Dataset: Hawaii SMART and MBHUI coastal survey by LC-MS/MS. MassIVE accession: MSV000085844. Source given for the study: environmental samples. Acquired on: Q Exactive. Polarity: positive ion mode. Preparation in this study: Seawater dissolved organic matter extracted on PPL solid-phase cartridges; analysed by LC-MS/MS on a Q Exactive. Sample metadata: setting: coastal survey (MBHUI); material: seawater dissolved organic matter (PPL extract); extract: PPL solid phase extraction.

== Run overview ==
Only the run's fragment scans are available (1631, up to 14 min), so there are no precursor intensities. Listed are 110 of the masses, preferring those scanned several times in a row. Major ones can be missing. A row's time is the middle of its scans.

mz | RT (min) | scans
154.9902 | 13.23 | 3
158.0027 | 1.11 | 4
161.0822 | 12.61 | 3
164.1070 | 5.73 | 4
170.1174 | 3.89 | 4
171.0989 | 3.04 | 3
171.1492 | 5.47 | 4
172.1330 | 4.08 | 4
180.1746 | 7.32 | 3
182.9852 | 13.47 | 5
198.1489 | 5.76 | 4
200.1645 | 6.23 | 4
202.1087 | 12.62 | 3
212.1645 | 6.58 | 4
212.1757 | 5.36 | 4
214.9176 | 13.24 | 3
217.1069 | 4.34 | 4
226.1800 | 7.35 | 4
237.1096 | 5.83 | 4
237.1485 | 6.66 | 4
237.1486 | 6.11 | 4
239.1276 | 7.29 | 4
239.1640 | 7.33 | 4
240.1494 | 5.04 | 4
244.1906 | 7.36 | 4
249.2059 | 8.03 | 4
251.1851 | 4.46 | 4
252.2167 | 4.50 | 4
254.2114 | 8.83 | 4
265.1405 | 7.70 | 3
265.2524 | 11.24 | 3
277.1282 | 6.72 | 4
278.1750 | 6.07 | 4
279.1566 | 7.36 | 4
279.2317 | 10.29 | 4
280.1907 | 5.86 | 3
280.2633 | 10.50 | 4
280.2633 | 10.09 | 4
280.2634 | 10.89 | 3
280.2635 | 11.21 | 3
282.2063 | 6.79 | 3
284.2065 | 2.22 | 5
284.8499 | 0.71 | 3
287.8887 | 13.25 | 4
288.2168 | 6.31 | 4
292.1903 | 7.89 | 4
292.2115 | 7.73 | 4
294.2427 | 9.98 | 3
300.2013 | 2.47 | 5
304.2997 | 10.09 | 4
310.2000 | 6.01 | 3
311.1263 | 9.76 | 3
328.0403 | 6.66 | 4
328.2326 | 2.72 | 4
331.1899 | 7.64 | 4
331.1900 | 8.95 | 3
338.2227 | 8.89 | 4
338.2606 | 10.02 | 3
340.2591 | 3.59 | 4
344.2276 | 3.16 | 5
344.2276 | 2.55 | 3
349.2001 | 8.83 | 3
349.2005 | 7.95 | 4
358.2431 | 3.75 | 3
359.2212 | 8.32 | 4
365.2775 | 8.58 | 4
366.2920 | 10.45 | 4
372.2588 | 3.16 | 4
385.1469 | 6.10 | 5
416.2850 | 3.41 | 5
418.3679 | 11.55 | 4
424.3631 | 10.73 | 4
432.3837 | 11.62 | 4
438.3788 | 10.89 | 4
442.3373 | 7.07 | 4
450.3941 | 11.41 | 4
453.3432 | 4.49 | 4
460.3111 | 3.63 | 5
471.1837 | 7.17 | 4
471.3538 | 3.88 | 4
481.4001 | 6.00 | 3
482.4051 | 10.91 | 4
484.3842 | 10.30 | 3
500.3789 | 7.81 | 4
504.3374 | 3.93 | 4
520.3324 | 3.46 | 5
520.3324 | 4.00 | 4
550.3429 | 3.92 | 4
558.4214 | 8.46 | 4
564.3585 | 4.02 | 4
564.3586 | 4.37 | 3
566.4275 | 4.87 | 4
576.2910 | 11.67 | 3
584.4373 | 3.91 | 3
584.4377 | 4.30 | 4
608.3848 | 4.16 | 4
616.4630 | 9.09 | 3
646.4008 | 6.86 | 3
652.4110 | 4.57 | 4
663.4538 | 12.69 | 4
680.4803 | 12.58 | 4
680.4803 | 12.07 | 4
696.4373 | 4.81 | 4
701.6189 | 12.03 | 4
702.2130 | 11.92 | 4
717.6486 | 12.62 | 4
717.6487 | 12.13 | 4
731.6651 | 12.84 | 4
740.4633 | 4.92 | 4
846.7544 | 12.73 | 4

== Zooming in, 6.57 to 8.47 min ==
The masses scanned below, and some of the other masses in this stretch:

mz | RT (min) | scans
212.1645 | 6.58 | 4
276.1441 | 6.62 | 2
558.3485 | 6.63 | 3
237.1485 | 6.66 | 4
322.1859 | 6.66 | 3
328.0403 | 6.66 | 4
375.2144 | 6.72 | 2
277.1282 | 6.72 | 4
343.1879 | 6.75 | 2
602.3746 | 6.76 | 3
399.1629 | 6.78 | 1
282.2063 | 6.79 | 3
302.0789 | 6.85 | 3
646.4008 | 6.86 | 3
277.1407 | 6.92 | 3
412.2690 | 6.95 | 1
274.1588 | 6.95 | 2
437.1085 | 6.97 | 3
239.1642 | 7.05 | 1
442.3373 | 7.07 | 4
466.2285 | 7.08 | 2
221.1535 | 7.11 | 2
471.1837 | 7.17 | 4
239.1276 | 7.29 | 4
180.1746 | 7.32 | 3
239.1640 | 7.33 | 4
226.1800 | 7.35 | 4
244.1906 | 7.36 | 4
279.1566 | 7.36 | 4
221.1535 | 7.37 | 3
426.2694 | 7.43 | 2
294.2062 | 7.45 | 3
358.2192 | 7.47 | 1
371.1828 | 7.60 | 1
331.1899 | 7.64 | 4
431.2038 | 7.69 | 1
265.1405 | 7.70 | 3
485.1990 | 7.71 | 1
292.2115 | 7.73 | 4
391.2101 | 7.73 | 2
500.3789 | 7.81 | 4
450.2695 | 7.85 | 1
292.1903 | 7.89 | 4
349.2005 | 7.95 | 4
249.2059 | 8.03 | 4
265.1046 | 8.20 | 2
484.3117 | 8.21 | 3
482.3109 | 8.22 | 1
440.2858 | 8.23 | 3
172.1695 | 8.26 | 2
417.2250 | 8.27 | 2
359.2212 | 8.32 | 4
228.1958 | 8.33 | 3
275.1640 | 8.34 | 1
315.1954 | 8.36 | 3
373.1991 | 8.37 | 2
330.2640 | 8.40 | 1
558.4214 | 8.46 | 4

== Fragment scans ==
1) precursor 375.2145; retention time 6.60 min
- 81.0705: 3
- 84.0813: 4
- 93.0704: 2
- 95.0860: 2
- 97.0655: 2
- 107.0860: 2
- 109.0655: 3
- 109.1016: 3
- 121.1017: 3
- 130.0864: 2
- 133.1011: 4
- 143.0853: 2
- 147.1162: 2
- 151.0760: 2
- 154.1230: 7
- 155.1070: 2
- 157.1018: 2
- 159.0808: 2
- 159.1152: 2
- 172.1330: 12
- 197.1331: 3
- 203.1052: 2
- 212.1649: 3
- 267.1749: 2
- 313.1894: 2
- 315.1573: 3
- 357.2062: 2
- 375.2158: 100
Precursor loses H2O to 357.2062. Fragments with one fitting formula: 157.1018 C12H13+, 155.1070 C9H15O2+, 154.1230 C9H16NO+, 151.0760 C9H11O2+, 133.1011 C10H13+, 130.0864 C6H12NO2+, 109.1016 C8H13+, 109.0655 C7H9O+, 107.0860 C8H11+, 97.0655 C6H9O+, 95.0860 C7H11+, 93.0704 C7H9+, 84.0813 C5H10N+, 81.0705 C6H9+.

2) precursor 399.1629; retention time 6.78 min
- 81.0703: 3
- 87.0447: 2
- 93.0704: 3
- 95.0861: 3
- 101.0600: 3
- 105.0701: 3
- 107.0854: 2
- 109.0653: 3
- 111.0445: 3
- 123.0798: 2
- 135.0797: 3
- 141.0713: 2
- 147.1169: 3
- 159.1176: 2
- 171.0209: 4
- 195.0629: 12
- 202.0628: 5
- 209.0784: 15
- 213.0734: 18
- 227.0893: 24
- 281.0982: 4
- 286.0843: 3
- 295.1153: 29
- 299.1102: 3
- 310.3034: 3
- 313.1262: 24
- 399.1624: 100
Likely formula C17H28O9 ([M+Na]+, ion C17H28NaO9+). Confidence 0.96. Likely class: Carboxylic acids and derivatives.
Chance of each structure for C17H28O9 [M+Na]+:
- COC(=O)CC(C)OC(=O)CC(C)OC(=O)CC(C)OC(=O)CC(C)O (in silico): 20%
- none of these: 80%
Fragment ions:
- 81.0703 C6H9+
- 87.0447 C4H7O2+
- 93.0704 C7H9+
- 95.0861 C7H11+
- 101.0600 C5H9O2+
- 105.0701 C8H9+
- 107.0854 C8H11+
- 109.0653 C7H9O+
- 111.0445 C6H7O2+
- 123.0798 C8H11O+
- 147.1169 C11H15+
- 159.1176 C12H15+
- 195.0629 C8H12NaO4+
- 202.0628 C12H10O3+•
- 209.0784 C9H14NaO4+
- 213.0734 C8H14NaO5+
- 227.0893 C9H16NaO5+
- 295.1153 C13H20NaO6+
- 299.1102 C12H20NaO7+
- 313.1262 C13H22NaO7+ (loss of C4H6O2)
- 399.1624 C17H28NaO9+ precursor

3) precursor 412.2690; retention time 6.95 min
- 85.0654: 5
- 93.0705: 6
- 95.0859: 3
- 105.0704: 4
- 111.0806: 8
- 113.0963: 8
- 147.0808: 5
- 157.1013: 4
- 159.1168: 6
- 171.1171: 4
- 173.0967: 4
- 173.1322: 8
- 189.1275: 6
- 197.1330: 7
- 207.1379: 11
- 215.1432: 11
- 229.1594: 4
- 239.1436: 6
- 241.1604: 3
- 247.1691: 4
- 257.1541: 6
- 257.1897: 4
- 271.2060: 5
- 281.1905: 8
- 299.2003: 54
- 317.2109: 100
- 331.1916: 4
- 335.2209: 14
Likely formula C22H34O6 ([M+NH4]+, ion C22H38NO6+).

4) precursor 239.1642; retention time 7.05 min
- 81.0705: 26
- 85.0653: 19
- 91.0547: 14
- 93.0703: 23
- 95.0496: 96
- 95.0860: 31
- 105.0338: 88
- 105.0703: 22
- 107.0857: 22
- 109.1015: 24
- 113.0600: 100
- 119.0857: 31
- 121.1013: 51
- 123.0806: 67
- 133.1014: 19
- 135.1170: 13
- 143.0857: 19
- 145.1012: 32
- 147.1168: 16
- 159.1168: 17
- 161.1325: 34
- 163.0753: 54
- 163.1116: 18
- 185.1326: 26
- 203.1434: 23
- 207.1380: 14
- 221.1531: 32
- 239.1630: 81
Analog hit: 7-methylidene-10-oxo-4-propan-2-ylundec-5-enoic acid | C=C(C=CC(CCC(=O)O)C(C)C)CCC(C)=O | [M+H]+ | delta -14.0157 | -CH2. Ion C14H23O3+, neutral C14H22O3. The scaffold is a hypothesis.
Fragment ions:
- 81.0705 C6H9+
- 85.0653 C5H9O+
- 91.0547 C7H7+
- 93.0703 C7H9+
- 95.0496 C6H7O+
- 95.0860 C7H11+
- 105.0703 C8H9+
- 107.0857 C8H11+
- 109.1015 C8H13+
- 113.0600 C6H9O2+
- 119.0857 C9H11+
- 123.0806 C8H11O+
- 133.1014 C10H13+
- 135.1170 C10H15+
- 143.0857 C11H11+
- 145.1012 C11H13+
- 147.1168 C11H15+ (loss of C3H8O3)
- 159.1168 C12H15+
- 161.1325 C12H17+ (loss of C2H6O3)
- 163.1116 C11H15O+ (loss of C3H8O2)
- 185.1326 C14H17+ (loss of 3 H2O)
- 203.1434 C14H19O+ (loss of 2 H2O)
- 239.1630 C14H23O3+ precursor

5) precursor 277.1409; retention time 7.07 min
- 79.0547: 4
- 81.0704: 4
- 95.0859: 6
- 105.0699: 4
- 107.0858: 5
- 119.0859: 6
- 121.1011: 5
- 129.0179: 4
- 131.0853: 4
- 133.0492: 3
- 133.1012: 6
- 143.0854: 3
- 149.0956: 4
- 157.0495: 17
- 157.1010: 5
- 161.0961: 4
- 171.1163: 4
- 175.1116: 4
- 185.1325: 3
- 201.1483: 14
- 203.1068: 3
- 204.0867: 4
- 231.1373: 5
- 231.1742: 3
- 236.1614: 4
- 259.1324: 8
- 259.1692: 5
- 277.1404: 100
Likely formula C14H22O4 ([M+Na]+, ion C14H22NaO4+). Confidence 0.93.
Fragment ions:
- 79.0547 C6H7+
- 81.0704 C6H9+
- 95.0859 C7H11+
- 105.0699 C8H9+
- 107.0858 C8H11+
- 119.0859 C9H11+
- 129.0179 C5H5O4+
- 131.0853 C10H11+
- 133.0492 C5H9O4+
- 133.1012 C10H13+
- 143.0854 C11H11+
- 149.0956 C10H13O+
- 157.0495 C7H9O4+
- 157.1010 C12H13+
- 161.0961 C11H13O+
- 175.1116 C12H15O+
- 185.1325 C14H17+
- 201.1483 C11H21O3+ (loss of C3HNaO)
- 203.1068 C13H15O2+
- 277.1404 C14H22NaO4+ precursor

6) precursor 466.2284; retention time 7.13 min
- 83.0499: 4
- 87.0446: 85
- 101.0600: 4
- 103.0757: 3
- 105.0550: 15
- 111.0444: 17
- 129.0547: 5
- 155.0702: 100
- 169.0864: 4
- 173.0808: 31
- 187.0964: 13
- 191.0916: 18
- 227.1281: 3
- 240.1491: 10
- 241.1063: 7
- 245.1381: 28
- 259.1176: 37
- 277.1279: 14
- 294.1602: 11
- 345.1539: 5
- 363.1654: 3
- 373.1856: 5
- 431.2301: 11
Likely formula C20H32O11 ([M+NH4]+, ion C20H36NO11+). Confidence 0.99.
Chance of each structure for C20H32O11 [M+NH4]+:
- CC(O)CC(=O)OC(C)CC(=O)OC(C)CC(=O)OC(C)CC(=O)OC(C)CC(=O)O: 34%
- none of these: 66%
Fragment ions:
- 87.0446 C4H7O2+
- 105.0550 C4H9O3+
- 111.0444 C6H7O2+
- 129.0547 C6H9O3+
- 155.0702 C8H11O3+
- 169.0864 C9H13O3+
- 173.0808 C8H13O4+
- 187.0964 C9H15O4+
- 191.0916 C8H15O5+
- 259.1176 C12H19O6+

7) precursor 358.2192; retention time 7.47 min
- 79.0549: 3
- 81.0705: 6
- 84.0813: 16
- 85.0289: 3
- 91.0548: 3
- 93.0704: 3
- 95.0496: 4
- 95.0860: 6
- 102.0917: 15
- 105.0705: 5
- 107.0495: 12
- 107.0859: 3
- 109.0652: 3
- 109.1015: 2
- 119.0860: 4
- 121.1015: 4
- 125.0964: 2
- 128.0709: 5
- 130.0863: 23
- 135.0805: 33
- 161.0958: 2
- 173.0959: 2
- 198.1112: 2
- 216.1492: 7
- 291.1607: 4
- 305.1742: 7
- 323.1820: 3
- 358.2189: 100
Fragments with one fitting formula: 135.0805 C9H11O+, 130.0863 C6H12NO2+, 128.0709 C6H10NO2+, 125.0964 C8H13O+, 119.0860 C9H11+, 109.1015 C8H13+, 109.0652 C7H9O+, 107.0859 C8H11+, 107.0495 C7H7O+, 105.0705 C8H9+, 102.0917 C5H12NO+, 95.0860 C7H11+, 95.0496 C6H7O+, 93.0704 C7H9+, 91.0548 C7H7+, 85.0289 C4H5O2+, 84.0813 C5H10N+, 81.0705 C6H9+, 79.0549 C6H7+.

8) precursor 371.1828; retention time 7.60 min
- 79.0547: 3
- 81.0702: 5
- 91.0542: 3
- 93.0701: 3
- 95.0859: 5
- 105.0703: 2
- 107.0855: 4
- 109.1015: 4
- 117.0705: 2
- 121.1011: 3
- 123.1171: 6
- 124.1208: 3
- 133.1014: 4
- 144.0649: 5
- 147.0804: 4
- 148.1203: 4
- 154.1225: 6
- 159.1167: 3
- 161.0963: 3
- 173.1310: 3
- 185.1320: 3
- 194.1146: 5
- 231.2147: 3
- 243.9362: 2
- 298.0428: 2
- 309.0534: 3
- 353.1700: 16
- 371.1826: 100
Tentative composition C20H28NaO5+. Confidence 0.59.
Fragment ions:
- 79.0547 C6H7+
- 81.0702 C6H9+
- 91.0542 C7H7+
- 93.0701 C7H9+
- 95.0859 C7H11+
- 105.0703 C8H9+
- 107.0855 C8H11+
- 109.1015 C8H13+
- 117.0705 C9H9+
- 123.1171 C9H15+
- 133.1014 C10H13+
- 147.0804 C10H11O+
- 159.1167 C12H15+
- 161.0963 C11H13O+
- 371.1826 C20H28NaO5+ precursor

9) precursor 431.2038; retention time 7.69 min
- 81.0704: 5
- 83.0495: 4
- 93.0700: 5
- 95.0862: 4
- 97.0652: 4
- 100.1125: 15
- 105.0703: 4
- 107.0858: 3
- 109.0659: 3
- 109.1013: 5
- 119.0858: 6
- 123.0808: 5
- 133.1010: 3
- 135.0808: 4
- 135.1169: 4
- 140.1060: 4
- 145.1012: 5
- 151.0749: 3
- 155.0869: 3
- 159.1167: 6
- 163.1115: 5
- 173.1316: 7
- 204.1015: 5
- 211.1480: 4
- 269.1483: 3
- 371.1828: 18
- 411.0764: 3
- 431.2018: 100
Precursor loses C2H4O2 to 371.1828. Fragments with one fitting formula: 145.1012 C11H13+, 135.1169 C10H15+, 135.0808 C9H11O+, 123.0808 C8H11O+, 119.0858 C9H11+, 109.1013 C8H13+, 107.0858 C8H11+, 105.0703 C8H9+, 100.1125 C6H14N+, 97.0652 C6H9O+, 95.0862 C7H11+, 93.0700 C7H9+, 83.0495 C5H7O+, 81.0704 C6H9+.

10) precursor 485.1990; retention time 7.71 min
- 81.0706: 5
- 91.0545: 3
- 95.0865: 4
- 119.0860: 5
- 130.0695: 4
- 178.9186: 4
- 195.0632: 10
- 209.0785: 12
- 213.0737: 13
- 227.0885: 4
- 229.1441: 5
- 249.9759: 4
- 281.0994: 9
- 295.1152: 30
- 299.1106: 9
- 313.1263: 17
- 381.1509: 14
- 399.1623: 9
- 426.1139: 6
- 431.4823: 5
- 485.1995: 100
Likely formula C21H34O11 ([M+Na]+, ion C21H34NaO11+). Confidence 0.97. Likely class: Carboxylic acids and derivatives.
Chance of each structure for C21H34O11 [M+Na]+:
- COC(=O)CC(C)OC(=O)CC(C)OC(=O)CC(C)OC(=O)CC(C)OC(=O)CC(C)O (in silico): 20%
- none of these: 80%
Fragment ions:
- 81.0706 C6H9+
- 91.0545 C7H7+
- 95.0865 C7H11+
- 119.0860 C9H11+
- 195.0632 C8H12NaO4+
- 209.0785 C9H14NaO4+
- 213.0737 C8H14NaO5+
- 229.1441 C12H21O4+
- 295.1152 C13H20NaO6+
- 299.1106 C12H20NaO7+
- 313.1263 C13H22NaO7+
- 485.1995 C21H34NaO11+ precursor

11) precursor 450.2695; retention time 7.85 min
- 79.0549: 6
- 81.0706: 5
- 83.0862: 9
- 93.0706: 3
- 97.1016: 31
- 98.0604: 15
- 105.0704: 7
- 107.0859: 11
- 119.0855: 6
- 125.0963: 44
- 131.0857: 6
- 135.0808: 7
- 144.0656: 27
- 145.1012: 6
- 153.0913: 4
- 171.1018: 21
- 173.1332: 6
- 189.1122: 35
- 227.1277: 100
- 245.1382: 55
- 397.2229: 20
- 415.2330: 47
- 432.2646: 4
The ion is C21H40NO9+. Confidence 1.00. Likely class: Glycerolipids.
Fragment ions:
- 79.0549 C6H7+
- 81.0706 C6H9+
- 83.0862 C6H11+
- 97.1016 C7H13+
- 105.0704 C8H9+
- 107.0859 C8H11+
- 119.0855 C9H11+
- 125.0963 C8H13O+
- 131.0857 C10H11+
- 135.0808 C9H11O+
- 145.1012 C11H13+
- 171.1018 C9H15O3+
- 173.1332 C13H17+
- 189.1122 C9H17O4+
- 227.1277 C12H19O4+
- 245.1382 C12H21O5+
- 397.2229 C21H33O7+ (loss of 2 H2O + NH3)
- 415.2330 C21H35O8+ (loss of H2O + NH3)

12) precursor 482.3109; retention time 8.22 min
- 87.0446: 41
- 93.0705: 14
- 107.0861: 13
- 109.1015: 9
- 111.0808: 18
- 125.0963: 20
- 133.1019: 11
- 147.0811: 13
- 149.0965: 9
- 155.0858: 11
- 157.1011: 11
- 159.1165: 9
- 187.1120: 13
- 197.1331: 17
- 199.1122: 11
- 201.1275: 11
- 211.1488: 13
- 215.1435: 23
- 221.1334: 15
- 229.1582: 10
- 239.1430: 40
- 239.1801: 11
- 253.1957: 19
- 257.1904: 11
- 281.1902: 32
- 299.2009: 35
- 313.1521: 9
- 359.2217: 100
Likely formula C26H40O7 ([M+NH4]+, ion C26H44NO7+). Confidence 0.92. Likely class: Prenol lipids.
Fragment ions:
- 87.0446 C4H7O2+
- 93.0705 C7H9+
- 107.0861 C8H11+
- 109.1015 C8H13+
- 111.0808 C7H11O+
- 125.0963 C8H13O+
- 133.1019 C10H13+
- 147.0811 C10H11O+
- 149.0965 C10H13O+
- 155.0858 C12H11+
- 157.1011 C12H13+
- 159.1165 C12H15+
- 187.1120 C13H15O+
- 197.1331 C15H17+
- 199.1122 C14H15O+
- 201.1275 C14H17O+
- 211.1488 C16H19+
- 215.1435 C15H19O+
- 221.1334 C17H17+
- 239.1430 C17H19O+
- 239.1801 C18H23+
- 253.1957 C19H25+
- 257.1904 C18H25O+

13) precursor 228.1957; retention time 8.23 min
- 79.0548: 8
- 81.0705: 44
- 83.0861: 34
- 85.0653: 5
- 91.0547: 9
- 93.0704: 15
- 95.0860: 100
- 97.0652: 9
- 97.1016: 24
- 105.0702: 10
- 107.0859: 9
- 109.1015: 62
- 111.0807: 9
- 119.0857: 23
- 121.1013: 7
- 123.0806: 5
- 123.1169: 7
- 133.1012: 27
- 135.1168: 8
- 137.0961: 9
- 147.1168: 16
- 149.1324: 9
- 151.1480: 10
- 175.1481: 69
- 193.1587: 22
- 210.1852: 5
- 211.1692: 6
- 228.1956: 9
The ion is C13H26NO2+. Confidence 1.00. Likely class: Fatty Acyls.
Fragment ions:
- 79.0548 C6H7+
- 81.0705 C6H9+
- 83.0861 C6H11+
- 85.0653 C5H9O+
- 91.0547 C7H7+
- 93.0704 C7H9+
- 95.0860 C7H11+
- 97.0652 C6H9O+
- 97.1016 C7H13+
- 105.0702 C8H9+
- 107.0859 C8H11+
- 109.1015 C8H13+
- 111.0807 C7H11O+
- 119.0857 C9H11+
- 123.0806 C8H11O+
- 123.1169 C9H15+
- 133.1012 C10H13+
- 135.1168 C10H15+
- 147.1168 C11H15+
- 149.1324 C11H17+
- 151.1480 C11H19+ (loss of C2H7NO2)
- 175.1481 C13H19+ (loss of 2 H2O + NH3)
- 193.1587 C13H21O+ (loss of H2O + NH3)
- 210.1852 C13H24NO+ (loss of H2O)
- 211.1692 C13H23O2+ (loss of NH3)
- 228.1956 C13H26NO2+ precursor

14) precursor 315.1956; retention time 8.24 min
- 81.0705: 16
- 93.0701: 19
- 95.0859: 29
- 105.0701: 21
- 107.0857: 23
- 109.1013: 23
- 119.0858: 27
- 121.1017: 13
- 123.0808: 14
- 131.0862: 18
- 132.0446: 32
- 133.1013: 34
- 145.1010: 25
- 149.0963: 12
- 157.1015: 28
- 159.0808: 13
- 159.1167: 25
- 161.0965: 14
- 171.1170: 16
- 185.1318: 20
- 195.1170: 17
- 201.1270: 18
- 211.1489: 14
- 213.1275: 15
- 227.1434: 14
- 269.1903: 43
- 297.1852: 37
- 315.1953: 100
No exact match. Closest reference: 7-hydroxy-1,4a-dimethyl-9-oxo-7-propan-2-yl-2,3,4,4b,5,6,10,10a-octahydrophenanthrene-1-carboxylic acid, CC(C)C1(O)C=C2C(=O)CC3C(C)(C(=O)O)CCCC3(C)C2CC1 ([M+H-H2O]+ 317.2111), shifted by -2.0157 (-H2). Ion formula C20H27O3+. The scaffold is a hypothesis.
Fragment ions:
- 81.0705 C6H9+
- 93.0701 C7H9+
- 95.0859 C7H11+
- 105.0701 C8H9+
- 107.0857 C8H11+
- 109.1013 C8H13+
- 119.0858 C9H11+
- 131.0862 C10H11+
- 133.1013 C10H13+
- 145.1010 C11H13+
- 149.0963 C10H13O+
- 157.1015 C12H13+
- 159.0808 C11H11O+
- 159.1167 C12H15+
- 161.0965 C11H13O+
- 171.1170 C13H15+
- 195.1170 C15H15+
- 201.1270 C14H17O+
- 211.1489 C16H19+
- 213.1275 C15H17O+
- 269.1903 C19H25O+ (loss of CH2O2)
- 297.1852 C20H25O2+ (loss of H2O)
- 315.1953 C20H27O3+ precursor

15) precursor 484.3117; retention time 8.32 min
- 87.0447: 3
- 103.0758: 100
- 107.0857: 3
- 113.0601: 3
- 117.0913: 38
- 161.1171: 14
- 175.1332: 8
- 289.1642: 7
Likely formula C22H42O10 ([M+NH4]+, ion C22H46NO10+). Confidence 0.95.
Fragment ions:
- 103.0758 C5H11O2+
- 117.0913 C6H13O2+
- 161.1171 C8H17O3+
- 175.1332 C9H19O3+

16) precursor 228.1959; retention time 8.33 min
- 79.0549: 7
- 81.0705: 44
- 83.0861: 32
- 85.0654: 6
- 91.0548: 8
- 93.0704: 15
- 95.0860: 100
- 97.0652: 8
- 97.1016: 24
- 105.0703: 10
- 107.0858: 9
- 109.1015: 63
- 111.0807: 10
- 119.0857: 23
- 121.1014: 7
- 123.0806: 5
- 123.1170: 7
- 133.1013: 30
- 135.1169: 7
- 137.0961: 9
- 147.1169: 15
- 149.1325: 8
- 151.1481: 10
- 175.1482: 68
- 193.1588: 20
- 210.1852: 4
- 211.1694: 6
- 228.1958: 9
The ion is C13H26NO2+. Confidence 1.00. Likely class: Fatty Acyls.
Fragment ions:
- 79.0549 C6H7+
- 81.0705 C6H9+
- 83.0861 C6H11+
- 85.0654 C5H9O+
- 91.0548 C7H7+
- 93.0704 C7H9+
- 95.0860 C7H11+
- 97.0652 C6H9O+
- 97.1016 C7H13+
- 105.0703 C8H9+
- 107.0858 C8H11+
- 109.1015 C8H13+
- 111.0807 C7H11O+
- 119.0857 C9H11+
- 123.0806 C8H11O+
- 123.1170 C9H15+
- 133.1013 C10H13+
- 135.1169 C10H15+
- 147.1169 C11H15+
- 149.1325 C11H17+
- 151.1481 C11H19+ (loss of C2H7NO2)
- 175.1482 C13H19+ (loss of 2 H2O + NH3)
- 193.1588 C13H21O+ (loss of H2O + NH3)
- 210.1852 C13H24NO+ (loss of H2O)
- 211.1694 C13H23O2+ (loss of NH3)
- 228.1958 C13H26NO2+ precursor

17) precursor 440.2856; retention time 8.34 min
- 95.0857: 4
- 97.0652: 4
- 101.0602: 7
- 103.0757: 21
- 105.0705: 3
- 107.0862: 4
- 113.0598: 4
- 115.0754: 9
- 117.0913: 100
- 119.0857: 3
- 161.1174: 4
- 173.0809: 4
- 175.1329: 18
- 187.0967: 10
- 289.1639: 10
Likely formula C20H38O9 ([M+NH4]+, ion C20H42NO9+). Confidence 0.95.
Fragment ions:
- 97.0652 C6H9O+
- 101.0602 C5H9O2+
- 103.0757 C5H11O2+
- 107.0862 C8H11+
- 115.0754 C6H11O2+
- 117.0913 C6H13O2+
- 175.1329 C9H19O3+
- 187.0967 C9H15O4+

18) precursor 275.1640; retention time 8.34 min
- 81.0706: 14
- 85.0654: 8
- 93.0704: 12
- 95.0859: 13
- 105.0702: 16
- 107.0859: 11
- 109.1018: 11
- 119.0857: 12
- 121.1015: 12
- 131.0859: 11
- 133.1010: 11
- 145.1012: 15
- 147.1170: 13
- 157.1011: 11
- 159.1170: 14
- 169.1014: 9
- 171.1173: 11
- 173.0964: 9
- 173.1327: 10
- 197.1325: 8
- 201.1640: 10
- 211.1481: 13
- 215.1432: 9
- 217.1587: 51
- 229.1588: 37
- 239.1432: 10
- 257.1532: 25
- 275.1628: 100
Precursor loses H2O to 257.1532, CH2O2 to 229.1588, CH2O2 + H2O to 211.1481, C2H2O3 to 201.1640. Fragments with one fitting formula: 173.1327 C13H17+, 171.1173 C13H15+, 169.1014 C13H13+, 159.1170 C12H15+, 147.1170 C11H15+, 145.1012 C11H13+, 131.0859 C10H11+, 119.0857 C9H11+, 109.1018 C8H13+, 107.0859 C8H11+, 105.0702 C8H9+, 95.0859 C7H11+, 93.0704 C7H9+, 85.0654 C5H9O+, 81.0706 C6H9+.

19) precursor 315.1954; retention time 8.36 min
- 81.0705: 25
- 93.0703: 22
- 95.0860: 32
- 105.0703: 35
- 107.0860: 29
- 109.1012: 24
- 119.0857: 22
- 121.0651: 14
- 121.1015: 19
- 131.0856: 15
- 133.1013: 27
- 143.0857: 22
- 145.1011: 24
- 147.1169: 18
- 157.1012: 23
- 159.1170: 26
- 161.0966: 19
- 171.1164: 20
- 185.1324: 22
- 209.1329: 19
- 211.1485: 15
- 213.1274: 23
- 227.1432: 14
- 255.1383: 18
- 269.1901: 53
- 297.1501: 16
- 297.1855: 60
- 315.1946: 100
The ion is C20H27O3+. Confidence 1.00.
Fragment ions:
- 81.0705 C6H9+
- 93.0703 C7H9+
- 95.0860 C7H11+
- 105.0703 C8H9+
- 107.0860 C8H11+
- 109.1012 C8H13+
- 119.0857 C9H11+
- 121.0651 C8H9O+
- 131.0856 C10H11+
- 133.1013 C10H13+
- 143.0857 C11H11+
- 145.1011 C11H13+
- 147.1169 C11H15+
- 157.1012 C12H13+
- 159.1170 C12H15+
- 161.0966 C11H13O+
- 185.1324 C14H17+
- 209.1329 C16H17+
- 211.1485 C16H19+
- 213.1274 C15H17O+
- 227.1432 C16H19O+ (loss of C4H8O2)
- 255.1383 C17H19O2+ (loss of C3H8O)
- 269.1901 C19H25O+ (loss of CH2O2)
- 297.1855 C20H25O2+ (loss of H2O)
- 315.1946 C20H27O3+ precursor

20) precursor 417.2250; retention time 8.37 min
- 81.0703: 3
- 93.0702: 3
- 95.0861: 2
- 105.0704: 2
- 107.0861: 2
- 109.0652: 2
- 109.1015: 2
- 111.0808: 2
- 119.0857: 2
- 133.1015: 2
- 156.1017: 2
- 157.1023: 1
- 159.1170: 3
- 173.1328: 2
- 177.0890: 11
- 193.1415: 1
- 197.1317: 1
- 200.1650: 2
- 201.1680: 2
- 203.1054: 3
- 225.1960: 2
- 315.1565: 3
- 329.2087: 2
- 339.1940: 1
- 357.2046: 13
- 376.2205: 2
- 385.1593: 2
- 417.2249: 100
Likely formula C22H34O6 ([M+Na]+, ion C22H34NaO6+). Confidence 0.93.
Fragment ions:
- 81.0703 C6H9+
- 93.0702 C7H9+
- 95.0861 C7H11+
- 105.0704 C8H9+
- 107.0861 C8H11+
- 109.0652 C7H9O+
- 109.1015 C8H13+
- 111.0808 C7H11O+
- 119.0857 C9H11+
- 133.1015 C10H13+
- 157.1023 C12H13+
- 159.1170 C12H15+
- 173.1328 C13H17+
- 177.0890 C9H14NaO2+
- 203.1054 C11H16NaO2+
- 339.1940 C20H28NaO3+ (loss of C2H6O3)
- 357.2046 C20H30NaO4+ (loss of C2H4O2)
- 417.2249 C22H34NaO6+ precursor

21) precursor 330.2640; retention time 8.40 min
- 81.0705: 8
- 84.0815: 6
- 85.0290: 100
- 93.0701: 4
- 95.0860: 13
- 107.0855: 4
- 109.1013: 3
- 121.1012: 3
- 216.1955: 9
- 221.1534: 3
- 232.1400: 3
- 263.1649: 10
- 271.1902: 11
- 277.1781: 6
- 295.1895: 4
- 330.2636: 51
[M+H]+ of CAR 11:0, C18H35NO4 (rule-based lipid annotation). Branching and the place of the chain on the backbone are not determined.
Fragment ions:
- 81.0705 C6H9+
- 84.0815 C5H10N+
- 85.0290 C4H5O2+
- 93.0701 C7H9+
- 95.0860 C7H11+
- 330.2636 C18H36NO4+ precursor

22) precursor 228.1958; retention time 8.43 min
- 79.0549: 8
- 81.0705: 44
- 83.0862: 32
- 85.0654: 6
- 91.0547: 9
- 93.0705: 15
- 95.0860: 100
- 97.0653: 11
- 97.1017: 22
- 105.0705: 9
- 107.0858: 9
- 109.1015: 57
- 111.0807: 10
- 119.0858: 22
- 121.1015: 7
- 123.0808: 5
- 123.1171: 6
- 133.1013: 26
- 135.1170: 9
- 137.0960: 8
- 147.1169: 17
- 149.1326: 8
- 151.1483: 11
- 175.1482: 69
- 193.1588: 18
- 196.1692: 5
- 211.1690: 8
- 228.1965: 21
The ion is C13H26NO2+. Confidence 1.00. Likely class: Fatty Acyls.
Fragment ions:
- 79.0549 C6H7+
- 81.0705 C6H9+
- 83.0862 C6H11+
- 85.0654 C5H9O+
- 91.0547 C7H7+
- 93.0705 C7H9+
- 95.0860 C7H11+
- 97.0653 C6H9O+
- 97.1017 C7H13+
- 105.0705 C8H9+
- 107.0858 C8H11+
- 109.1015 C8H13+
- 111.0807 C7H11O+
- 119.0858 C9H11+
- 123.0808 C8H11O+
- 123.1171 C9H15+
- 133.1013 C10H13+
- 135.1170 C10H15+
- 147.1169 C11H15+
- 149.1326 C11H17+
- 151.1483 C11H19+ (loss of C2H7NO2)
- 175.1482 C13H19+ (loss of 2 H2O + NH3)
- 193.1588 C13H21O+ (loss of H2O + NH3)
- 211.1690 C13H23O2+ (loss of NH3)
- 228.1965 C13H26NO2+ precursor

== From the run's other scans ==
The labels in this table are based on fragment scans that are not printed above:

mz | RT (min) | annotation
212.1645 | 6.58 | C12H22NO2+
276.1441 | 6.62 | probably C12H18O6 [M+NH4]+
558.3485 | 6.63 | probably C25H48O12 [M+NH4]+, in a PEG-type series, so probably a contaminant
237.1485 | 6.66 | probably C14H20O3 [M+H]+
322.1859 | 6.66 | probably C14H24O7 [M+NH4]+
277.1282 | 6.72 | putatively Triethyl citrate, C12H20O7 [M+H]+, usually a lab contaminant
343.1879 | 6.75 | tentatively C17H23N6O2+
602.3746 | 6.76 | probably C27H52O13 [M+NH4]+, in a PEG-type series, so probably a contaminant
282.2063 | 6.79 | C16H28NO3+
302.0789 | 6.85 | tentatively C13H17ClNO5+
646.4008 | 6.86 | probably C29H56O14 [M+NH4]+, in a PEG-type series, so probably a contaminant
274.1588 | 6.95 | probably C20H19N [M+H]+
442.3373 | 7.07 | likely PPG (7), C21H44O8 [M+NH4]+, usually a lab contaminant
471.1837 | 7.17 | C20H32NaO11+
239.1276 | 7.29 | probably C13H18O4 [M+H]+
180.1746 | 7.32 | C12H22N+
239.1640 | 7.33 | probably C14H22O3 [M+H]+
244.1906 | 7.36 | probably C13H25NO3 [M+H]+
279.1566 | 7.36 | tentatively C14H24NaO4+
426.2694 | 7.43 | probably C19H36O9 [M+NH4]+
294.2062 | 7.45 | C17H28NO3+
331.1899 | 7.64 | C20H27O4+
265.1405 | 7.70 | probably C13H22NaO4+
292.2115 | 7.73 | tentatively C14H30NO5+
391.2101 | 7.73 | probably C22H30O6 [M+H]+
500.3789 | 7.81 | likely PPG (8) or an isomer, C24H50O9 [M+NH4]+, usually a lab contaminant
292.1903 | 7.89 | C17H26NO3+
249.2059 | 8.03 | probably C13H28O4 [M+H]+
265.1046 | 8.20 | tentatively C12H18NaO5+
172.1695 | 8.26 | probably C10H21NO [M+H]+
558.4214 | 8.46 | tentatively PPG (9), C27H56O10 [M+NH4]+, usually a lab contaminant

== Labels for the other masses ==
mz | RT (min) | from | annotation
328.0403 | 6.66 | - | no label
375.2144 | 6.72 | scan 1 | no label
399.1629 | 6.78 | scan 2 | probably C17H28O9 [M+Na]+
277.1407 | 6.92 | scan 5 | probably C14H22O4 [M+Na]+
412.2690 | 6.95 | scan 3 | probably C22H34O6 [M+NH4]+
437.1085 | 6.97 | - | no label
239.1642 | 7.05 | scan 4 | probably C14H22O3 [M+H]+
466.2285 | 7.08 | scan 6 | probably C20H32O11 [M+NH4]+
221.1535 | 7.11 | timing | probably [M+H-H2O]+ of the molecule that gives 239.1642 (C14H22O3)
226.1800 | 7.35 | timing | probably [M+H-H2O]+ of the molecule that gives 244.1906 (C13H25NO3)
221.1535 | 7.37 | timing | probably [M+H-H2O]+ of the molecule that gives 239.1640 (C14H22O3)
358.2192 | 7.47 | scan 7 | no label
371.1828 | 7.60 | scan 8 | tentatively C20H28NaO5+
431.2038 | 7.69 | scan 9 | no label
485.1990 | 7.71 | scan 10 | probably C21H34O11 [M+Na]+
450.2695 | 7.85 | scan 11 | C21H40NO9+
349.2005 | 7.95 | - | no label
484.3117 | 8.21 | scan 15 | probably C22H42O10 [M+NH4]+
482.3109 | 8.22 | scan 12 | probably C26H40O7 [M+NH4]+
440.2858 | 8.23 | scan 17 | probably C20H38O9 [M+NH4]+
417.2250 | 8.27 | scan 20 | probably C22H34O6 [M+Na]+
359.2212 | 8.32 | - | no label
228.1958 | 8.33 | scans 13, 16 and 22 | C13H26NO2+
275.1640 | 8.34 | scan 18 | no label
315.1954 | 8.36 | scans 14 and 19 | C20H27O3+
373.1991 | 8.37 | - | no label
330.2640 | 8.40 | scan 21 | CAR 11:0, C18H35NO4 [M+H]+

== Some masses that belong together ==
- At 7.05 min, 2 masses probably come from one molecule, C14H22O3: 239.1642 [M+H]+ and 221.1535 [M+H-H2O]+.
- At 7.33 min, 2 masses probably come from one molecule, C14H22O3: 239.1640 [M+H]+ and 221.1535 [M+H-H2O]+.
- At 7.36 min, 2 masses probably come from one molecule, C13H25NO3: 244.1906 [M+H]+ and 226.1800 [M+H-H2O]+.